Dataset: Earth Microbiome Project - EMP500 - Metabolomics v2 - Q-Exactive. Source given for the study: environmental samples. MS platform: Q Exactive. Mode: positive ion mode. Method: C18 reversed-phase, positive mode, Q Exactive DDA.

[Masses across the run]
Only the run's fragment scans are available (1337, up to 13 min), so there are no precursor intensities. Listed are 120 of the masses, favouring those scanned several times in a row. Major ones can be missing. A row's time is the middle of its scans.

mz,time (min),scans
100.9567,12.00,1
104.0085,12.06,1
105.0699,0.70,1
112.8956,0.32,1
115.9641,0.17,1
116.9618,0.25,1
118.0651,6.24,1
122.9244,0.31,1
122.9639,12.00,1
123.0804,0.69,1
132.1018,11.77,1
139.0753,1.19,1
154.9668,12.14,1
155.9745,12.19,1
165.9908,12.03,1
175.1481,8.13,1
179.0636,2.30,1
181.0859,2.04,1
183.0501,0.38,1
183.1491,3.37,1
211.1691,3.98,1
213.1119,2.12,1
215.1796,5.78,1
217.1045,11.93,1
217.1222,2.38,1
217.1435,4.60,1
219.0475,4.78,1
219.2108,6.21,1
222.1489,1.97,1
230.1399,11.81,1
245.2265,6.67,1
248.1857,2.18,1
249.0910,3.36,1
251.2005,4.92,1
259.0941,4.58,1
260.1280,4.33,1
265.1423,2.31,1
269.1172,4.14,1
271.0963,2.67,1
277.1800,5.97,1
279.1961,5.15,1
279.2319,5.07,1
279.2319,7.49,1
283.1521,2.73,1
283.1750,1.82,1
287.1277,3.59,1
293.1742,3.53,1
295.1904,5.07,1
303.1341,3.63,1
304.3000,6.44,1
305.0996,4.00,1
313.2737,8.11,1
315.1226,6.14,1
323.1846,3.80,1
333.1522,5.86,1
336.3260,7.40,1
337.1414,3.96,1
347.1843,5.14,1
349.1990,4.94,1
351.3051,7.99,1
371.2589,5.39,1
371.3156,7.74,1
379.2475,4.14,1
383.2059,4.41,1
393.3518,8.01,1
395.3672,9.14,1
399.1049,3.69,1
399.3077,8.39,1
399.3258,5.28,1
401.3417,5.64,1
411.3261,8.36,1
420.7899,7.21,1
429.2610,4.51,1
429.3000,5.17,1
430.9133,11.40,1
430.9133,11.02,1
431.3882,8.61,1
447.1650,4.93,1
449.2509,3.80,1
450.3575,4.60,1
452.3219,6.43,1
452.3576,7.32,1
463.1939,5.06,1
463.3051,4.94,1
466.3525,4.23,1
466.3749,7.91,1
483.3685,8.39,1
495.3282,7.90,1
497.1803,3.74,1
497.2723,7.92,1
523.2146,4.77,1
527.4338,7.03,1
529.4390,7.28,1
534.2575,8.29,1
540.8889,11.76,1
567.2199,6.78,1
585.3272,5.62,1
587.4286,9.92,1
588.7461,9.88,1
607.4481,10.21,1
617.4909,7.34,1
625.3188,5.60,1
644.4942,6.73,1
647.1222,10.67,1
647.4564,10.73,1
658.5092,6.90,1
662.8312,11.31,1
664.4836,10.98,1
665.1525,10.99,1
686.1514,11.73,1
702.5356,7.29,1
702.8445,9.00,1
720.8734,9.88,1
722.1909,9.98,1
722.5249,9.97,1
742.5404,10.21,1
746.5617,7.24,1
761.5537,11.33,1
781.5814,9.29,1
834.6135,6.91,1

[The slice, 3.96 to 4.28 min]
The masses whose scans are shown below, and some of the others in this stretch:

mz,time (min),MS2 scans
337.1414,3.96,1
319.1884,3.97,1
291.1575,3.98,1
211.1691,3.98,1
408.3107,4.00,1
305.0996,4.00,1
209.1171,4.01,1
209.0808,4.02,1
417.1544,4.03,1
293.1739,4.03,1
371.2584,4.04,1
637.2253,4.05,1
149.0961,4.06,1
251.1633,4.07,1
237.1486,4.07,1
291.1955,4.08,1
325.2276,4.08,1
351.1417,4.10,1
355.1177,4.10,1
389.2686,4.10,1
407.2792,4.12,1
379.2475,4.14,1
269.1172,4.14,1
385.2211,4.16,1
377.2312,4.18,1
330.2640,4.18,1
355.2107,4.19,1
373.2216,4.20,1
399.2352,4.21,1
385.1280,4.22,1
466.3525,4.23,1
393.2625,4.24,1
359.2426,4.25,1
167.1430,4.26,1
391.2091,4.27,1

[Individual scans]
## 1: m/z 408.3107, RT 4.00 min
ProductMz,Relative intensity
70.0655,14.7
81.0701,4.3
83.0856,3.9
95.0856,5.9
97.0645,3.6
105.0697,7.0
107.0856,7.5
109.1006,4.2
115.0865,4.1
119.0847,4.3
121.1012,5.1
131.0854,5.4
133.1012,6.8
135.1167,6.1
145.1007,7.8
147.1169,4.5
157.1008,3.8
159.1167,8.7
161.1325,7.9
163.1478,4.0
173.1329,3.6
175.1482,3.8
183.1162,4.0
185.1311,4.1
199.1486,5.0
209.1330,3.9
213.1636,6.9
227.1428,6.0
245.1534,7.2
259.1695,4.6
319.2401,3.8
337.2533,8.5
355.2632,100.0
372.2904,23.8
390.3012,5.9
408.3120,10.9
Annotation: Assigned ions: 372.2904 C24H38NO2+, 355.2632 C24H35O2+. C24H42NO4+; most likely C24H41NO4 as [M+H]+. No structure assigned. Estimated probability 0.82.
Chance of each structure: CC(CCC(=O)O)C1CCC2C3C(O)CC4CC(N)CCC4(C)C3CC(O)C12C as [M+H]+ (30%); CC(CCC(=O)O)C1CCC2C3C(O)CC4CCCC(N)C4(C)C3CC(O)C12C as [M+H]+ (18%); 3a,7k-chenodeoxy-cholic-acid, CC(CCC(=O)O)C1CCC2C3C(=O)CC4CC(O)CCC4(C)C3CCC12C as [M+NH4]+ (7%); CC(CCC(=O)O)C1C(N)CC2C3C(O)CC4CCCCC4(C)C3CC(O)C21C as [M+H]+ (6%); Apocholic acid, CC(CCC(=O)O)C1CCC2=C3CCC4CC(O)CCC4(C)C3CC(O)C21C as [M+NH4]+ (4%); none of these (35%)

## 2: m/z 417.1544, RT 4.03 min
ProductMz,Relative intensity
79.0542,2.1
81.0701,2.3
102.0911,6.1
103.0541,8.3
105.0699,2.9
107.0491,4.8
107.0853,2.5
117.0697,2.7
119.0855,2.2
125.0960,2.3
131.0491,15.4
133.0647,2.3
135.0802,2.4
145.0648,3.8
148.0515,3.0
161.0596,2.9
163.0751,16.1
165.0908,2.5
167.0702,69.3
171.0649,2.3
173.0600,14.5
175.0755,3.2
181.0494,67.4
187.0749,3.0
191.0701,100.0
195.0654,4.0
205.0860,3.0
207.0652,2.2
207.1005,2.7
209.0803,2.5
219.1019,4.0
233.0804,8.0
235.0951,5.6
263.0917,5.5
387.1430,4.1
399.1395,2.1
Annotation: Fragments: 191.0701 C11H11O3+, 181.0494 C9H9O4+, 167.0702 C9H11O3+, 163.0751 C10H11O2+. The ion is C22H25O8+. Estimated probability 0.97.

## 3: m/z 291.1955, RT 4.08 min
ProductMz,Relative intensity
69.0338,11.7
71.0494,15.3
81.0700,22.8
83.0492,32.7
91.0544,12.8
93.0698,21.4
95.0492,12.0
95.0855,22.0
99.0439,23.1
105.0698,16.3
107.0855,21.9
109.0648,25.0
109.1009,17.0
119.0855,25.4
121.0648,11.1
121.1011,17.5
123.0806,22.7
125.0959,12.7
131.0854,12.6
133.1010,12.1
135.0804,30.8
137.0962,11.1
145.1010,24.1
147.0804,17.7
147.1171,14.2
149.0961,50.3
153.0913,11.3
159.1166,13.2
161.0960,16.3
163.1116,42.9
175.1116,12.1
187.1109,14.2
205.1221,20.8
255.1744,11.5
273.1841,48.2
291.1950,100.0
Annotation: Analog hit: FA 18:3;O2 | [M+H-H2O]+ | delta -2.0157 | -H2. Ion formula C18H27O3+. The link is tentative.

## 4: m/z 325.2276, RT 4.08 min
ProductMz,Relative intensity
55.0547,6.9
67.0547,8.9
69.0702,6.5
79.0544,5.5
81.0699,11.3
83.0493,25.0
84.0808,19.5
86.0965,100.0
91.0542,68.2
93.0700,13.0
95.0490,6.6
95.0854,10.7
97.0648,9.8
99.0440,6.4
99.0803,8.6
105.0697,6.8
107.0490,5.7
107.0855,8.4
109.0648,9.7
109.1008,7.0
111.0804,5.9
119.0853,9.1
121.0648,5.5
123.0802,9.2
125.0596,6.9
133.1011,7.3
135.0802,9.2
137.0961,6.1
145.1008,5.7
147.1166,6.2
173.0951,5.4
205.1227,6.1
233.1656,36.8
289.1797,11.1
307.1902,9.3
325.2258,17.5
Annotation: Peaks explained: 91.0542 C7H7+, 86.0965 C5H12N+. Likely Denatonium, CC[N+](CC)(CC(=O)Nc1c(C)cccc1C)Cc1ccccc1 (C21H29N2O, [M]+). Estimated probability 0.80.
Chance of each structure for C21H29N2O [M]+: Denatonium, CC[N+](CC)(CC(=O)Nc1c(C)cccc1C)Cc1ccccc1 (80%); none of these (20%)

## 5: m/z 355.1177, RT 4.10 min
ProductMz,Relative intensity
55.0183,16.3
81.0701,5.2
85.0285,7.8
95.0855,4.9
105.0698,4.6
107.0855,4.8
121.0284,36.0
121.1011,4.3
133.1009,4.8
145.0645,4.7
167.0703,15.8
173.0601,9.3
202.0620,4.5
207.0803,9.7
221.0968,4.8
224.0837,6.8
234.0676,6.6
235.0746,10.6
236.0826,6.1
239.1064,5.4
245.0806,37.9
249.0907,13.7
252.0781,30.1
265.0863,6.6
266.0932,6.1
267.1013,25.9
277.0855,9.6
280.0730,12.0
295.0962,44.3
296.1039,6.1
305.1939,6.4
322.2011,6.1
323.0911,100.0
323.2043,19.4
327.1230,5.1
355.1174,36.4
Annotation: Peaks explained: 323.0911 C19H15O5+, 295.0962 C18H15O4+, 245.0806 C14H13O4+, 121.0284 C7H5O2+. C20H19O6+; most likely C20H18O6 as [M+H]+. No structure assigned. Estimated probability 0.74.
Chance of each structure for C20H18O6 [M+H]+: COC1=C(c2ccc(O)cc2)C2(CO2)C(OC)(c2ccc(O)cc2)C1=O (7%); 3-Hydroxyterphenyllin, COc1cc(-c2ccc(O)cc2)c(OC)c(O)c1-c1ccc(O)c(O)c1 (3%); none of these (90%)

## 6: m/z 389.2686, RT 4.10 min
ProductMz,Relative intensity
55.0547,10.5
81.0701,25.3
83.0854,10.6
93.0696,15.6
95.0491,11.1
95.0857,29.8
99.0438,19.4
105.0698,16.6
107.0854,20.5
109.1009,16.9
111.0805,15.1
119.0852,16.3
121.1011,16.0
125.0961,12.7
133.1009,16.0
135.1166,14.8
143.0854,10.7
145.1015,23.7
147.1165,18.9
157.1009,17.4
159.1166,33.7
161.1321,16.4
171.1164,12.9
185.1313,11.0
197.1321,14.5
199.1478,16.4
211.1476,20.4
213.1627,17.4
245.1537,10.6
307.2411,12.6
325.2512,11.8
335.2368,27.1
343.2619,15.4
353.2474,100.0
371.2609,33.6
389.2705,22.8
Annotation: Mass differences fit 2 H2O to 353.2474, CH2O2 to 343.2619, 3 H2O to 335.2368. C24H37O4+; most likely C24H40O6 as [M+H-2H2O]+. No structure assigned. Estimated probability 0.80.
Chance of each structure: 3beta,7alpha,12alpha-Trihydroxychol-5-en-24-oic Acid, CC(CCC(=O)O)C1CCC2C3C(O)C=C4CC(O)CCC4(C)C3CC(O)C12C as [M+H-H2O]+ (11%); CC(CCC(=O)O)C1CCC2C3C(O)C(O)C4CC(O)CCC4(C)C3CC(O)C12C as [M+H-2H2O]+ (5%); CC(CCC(=O)O)C1CCC2C3C(=O)C(O)C4CC(O)CCC4(C)C3CCC12C as [M+H-H2O]+ (4%); none of these (80%)

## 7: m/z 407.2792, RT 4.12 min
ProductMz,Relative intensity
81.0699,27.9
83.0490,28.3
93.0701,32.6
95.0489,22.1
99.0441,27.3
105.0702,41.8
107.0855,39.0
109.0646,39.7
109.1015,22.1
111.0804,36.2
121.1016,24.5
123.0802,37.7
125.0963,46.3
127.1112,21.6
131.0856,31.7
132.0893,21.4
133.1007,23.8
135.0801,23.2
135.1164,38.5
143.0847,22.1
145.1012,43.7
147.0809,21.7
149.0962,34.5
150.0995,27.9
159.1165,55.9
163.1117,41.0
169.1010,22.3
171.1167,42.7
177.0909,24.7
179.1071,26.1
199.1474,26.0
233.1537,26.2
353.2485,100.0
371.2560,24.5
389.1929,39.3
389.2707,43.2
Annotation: Appears at about the same time as scan 6, and the two masses fit one molecule, C24H40O6, as [M+H-2H2O]+ there and [M+H-H2O]+ here. So this ion is probably C24H39O5+.

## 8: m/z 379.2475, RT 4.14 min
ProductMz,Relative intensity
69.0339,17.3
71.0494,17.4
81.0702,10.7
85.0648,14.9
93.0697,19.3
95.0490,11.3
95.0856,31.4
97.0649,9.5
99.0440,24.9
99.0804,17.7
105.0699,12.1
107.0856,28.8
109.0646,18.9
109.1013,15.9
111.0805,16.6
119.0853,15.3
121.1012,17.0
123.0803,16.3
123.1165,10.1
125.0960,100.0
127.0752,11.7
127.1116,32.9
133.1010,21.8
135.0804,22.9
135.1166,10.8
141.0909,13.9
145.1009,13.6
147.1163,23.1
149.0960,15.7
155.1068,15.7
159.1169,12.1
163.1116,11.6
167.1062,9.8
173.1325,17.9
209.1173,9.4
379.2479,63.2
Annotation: Fragment formulas: 147.1163 C11H15+, 127.1116 C8H15O+, 125.0960 C8H13O+, 107.0856 C8H11+, 99.0440 C5H7O2+, 95.0856 C7H11+. C22H35O5+; most likely C22H34O5 as [M+H]+. No structure assigned. Estimated probability 0.78.

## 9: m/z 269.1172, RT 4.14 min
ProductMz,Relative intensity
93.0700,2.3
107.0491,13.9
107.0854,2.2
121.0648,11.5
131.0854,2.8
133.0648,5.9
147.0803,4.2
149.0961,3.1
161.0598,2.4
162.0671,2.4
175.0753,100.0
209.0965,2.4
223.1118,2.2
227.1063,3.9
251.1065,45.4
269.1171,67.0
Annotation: Assigned ions: 251.1065 C17H15O2+, 175.0753 C11H11O2+, 121.0648 C8H9O+, 107.0491 C7H7O+. The ion is C17H17O3+. Estimated probability 1.00.

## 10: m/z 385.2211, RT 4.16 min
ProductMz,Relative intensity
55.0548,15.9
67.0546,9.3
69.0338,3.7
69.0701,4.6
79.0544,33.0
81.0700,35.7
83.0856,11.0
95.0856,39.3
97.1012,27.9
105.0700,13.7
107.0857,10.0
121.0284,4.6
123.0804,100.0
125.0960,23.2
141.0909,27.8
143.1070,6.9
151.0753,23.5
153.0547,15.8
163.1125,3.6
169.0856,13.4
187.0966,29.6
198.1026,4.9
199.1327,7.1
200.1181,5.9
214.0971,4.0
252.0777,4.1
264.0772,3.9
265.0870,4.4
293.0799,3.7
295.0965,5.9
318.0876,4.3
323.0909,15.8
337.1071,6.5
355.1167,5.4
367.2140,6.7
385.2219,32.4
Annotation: Ion formula probably C20H33O7+. This ion alone may not settle the call. Estimated probability 0.61.

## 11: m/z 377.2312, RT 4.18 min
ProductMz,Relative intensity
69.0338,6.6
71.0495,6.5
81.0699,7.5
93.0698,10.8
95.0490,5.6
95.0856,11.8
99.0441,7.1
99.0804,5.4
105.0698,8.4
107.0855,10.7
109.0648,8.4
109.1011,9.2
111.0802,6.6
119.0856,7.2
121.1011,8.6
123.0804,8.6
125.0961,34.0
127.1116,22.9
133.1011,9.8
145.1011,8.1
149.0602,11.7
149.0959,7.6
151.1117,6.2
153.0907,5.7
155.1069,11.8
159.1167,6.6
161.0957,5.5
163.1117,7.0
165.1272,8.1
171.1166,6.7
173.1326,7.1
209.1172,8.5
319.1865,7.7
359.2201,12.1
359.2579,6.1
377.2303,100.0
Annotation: Mass differences fit H2O to 359.2201. Fragment formulas: 155.1069 C9H15O2+, 127.1116 C8H15O+, 125.0961 C8H13O+. Ion formula probably C22H33O5+. Estimated probability 0.84.

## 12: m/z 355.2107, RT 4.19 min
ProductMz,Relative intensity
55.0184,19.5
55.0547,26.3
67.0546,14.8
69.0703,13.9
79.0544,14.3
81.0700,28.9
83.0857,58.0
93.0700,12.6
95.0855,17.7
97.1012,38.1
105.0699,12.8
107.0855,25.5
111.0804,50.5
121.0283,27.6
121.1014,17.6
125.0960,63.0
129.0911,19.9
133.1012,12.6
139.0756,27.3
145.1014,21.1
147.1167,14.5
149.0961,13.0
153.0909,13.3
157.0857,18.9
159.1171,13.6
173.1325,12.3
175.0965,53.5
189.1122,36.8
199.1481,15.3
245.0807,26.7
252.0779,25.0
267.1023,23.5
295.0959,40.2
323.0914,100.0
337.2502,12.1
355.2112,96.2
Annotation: Fragment formulas: 175.0965 C8H15O4+, 125.0960 C8H13O+, 111.0804 C7H11O+, 83.0857 C6H11+. Ion formula probably C19H31O6+. Estimated probability 0.88.

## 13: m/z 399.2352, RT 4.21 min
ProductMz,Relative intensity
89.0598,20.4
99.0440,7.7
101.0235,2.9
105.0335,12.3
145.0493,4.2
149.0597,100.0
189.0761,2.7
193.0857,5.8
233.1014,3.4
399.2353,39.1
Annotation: C19H36NaO7+; most likely C19H36O7 as [M+Na]+. No structure assigned. This scan alone may not settle the call. Estimated probability 0.75.

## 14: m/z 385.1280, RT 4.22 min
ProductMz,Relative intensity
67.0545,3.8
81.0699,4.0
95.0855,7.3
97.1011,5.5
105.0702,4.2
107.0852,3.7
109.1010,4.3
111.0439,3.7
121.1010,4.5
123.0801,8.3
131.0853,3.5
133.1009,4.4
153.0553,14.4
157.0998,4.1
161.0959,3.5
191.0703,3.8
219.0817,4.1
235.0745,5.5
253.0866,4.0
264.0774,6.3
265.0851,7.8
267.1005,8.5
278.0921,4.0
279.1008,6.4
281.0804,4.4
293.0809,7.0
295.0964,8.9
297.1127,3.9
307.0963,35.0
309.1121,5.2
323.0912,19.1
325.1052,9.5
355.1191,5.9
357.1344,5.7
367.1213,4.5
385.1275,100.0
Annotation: Assigned ions: 323.0912 C19H15O5+, 307.0963 C19H15O4+, 295.0964 C18H15O4+, 265.0851 C17H13O3+, 153.0553 C8H9O3+, 123.0801 C8H11O+. The ion is C21H21O7+. Estimated probability 1.00.

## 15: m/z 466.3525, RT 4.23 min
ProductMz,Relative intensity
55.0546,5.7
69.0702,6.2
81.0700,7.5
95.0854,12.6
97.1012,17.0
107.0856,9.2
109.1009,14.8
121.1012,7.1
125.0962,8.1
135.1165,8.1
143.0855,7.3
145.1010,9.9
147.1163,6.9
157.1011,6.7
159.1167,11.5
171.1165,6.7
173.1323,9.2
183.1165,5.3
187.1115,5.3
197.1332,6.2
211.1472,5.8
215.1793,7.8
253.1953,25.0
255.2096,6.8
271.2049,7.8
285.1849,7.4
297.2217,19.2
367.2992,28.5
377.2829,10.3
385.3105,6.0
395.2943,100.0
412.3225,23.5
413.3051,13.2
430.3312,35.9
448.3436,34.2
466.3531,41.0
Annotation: Assigned ions: 430.3312 C27H44NO3+, 395.2943 C27H39O2+, 367.2992 C26H39O+. The ion is C27H48NO5+. Estimated probability 0.98.

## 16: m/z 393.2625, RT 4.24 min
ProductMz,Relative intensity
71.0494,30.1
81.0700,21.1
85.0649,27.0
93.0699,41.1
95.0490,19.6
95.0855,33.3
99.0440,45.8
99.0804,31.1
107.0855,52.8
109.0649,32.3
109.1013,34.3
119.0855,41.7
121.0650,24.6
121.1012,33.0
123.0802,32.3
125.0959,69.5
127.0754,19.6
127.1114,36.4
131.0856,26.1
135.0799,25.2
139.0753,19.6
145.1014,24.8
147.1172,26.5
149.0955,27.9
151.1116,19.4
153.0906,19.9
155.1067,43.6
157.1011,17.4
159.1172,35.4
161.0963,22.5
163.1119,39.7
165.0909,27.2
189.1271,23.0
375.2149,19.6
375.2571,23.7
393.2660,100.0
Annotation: The ion is C23H37O5+. This ion alone may not settle the call. Estimated probability 0.97.

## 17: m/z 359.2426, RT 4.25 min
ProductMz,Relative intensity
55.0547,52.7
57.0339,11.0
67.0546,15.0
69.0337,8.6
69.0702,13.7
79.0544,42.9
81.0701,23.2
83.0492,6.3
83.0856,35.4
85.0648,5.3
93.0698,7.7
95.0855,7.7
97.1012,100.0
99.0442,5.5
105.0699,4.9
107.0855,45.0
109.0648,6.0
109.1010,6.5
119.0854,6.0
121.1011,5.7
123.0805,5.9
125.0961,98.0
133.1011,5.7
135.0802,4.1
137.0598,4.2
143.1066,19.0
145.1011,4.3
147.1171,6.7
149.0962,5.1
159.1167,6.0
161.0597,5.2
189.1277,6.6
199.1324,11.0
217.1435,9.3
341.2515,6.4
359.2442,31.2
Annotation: The ion is C19H35O6+. This ion alone may not settle the call. Estimated probability 0.94.

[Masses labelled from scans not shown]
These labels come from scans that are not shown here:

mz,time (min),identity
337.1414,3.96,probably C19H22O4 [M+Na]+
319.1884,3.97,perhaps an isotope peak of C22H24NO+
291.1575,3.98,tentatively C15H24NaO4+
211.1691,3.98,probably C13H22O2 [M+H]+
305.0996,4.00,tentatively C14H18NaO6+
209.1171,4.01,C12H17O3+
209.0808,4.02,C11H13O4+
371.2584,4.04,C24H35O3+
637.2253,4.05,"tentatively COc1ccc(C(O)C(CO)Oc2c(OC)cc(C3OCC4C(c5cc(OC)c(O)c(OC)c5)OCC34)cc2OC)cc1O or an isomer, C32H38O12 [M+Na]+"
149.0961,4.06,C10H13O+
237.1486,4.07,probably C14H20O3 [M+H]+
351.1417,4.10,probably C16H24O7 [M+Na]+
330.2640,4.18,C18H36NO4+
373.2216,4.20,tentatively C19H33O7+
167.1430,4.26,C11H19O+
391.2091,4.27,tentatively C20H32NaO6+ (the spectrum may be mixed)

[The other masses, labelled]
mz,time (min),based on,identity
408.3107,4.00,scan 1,probably C24H41NO4 [M+H]+
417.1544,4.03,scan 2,C22H25O8+
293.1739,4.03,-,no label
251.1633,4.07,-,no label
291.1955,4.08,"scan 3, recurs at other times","C18H27O3+ (perhaps background, or a peak's tail)"
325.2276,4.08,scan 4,"likely Denatonium, C21H29N2O [M]+, usually a lab contaminant"
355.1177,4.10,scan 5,probably C20H18O6 [M+H]+
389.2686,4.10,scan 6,probably C24H40O6 [M+H-2H2O]+
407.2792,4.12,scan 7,C24H39O5+
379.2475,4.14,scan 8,probably C22H34O5 [M+H]+
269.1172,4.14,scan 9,C17H17O3+
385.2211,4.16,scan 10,tentatively C20H33O7+
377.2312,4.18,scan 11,tentatively C22H33O5+
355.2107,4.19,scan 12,tentatively C19H31O6+
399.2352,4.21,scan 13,probably C19H36O7 [M+Na]+
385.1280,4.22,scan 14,C21H21O7+
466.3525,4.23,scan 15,C27H48NO5+
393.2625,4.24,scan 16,probably C23H37O5+
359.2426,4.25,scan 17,probably C19H35O6+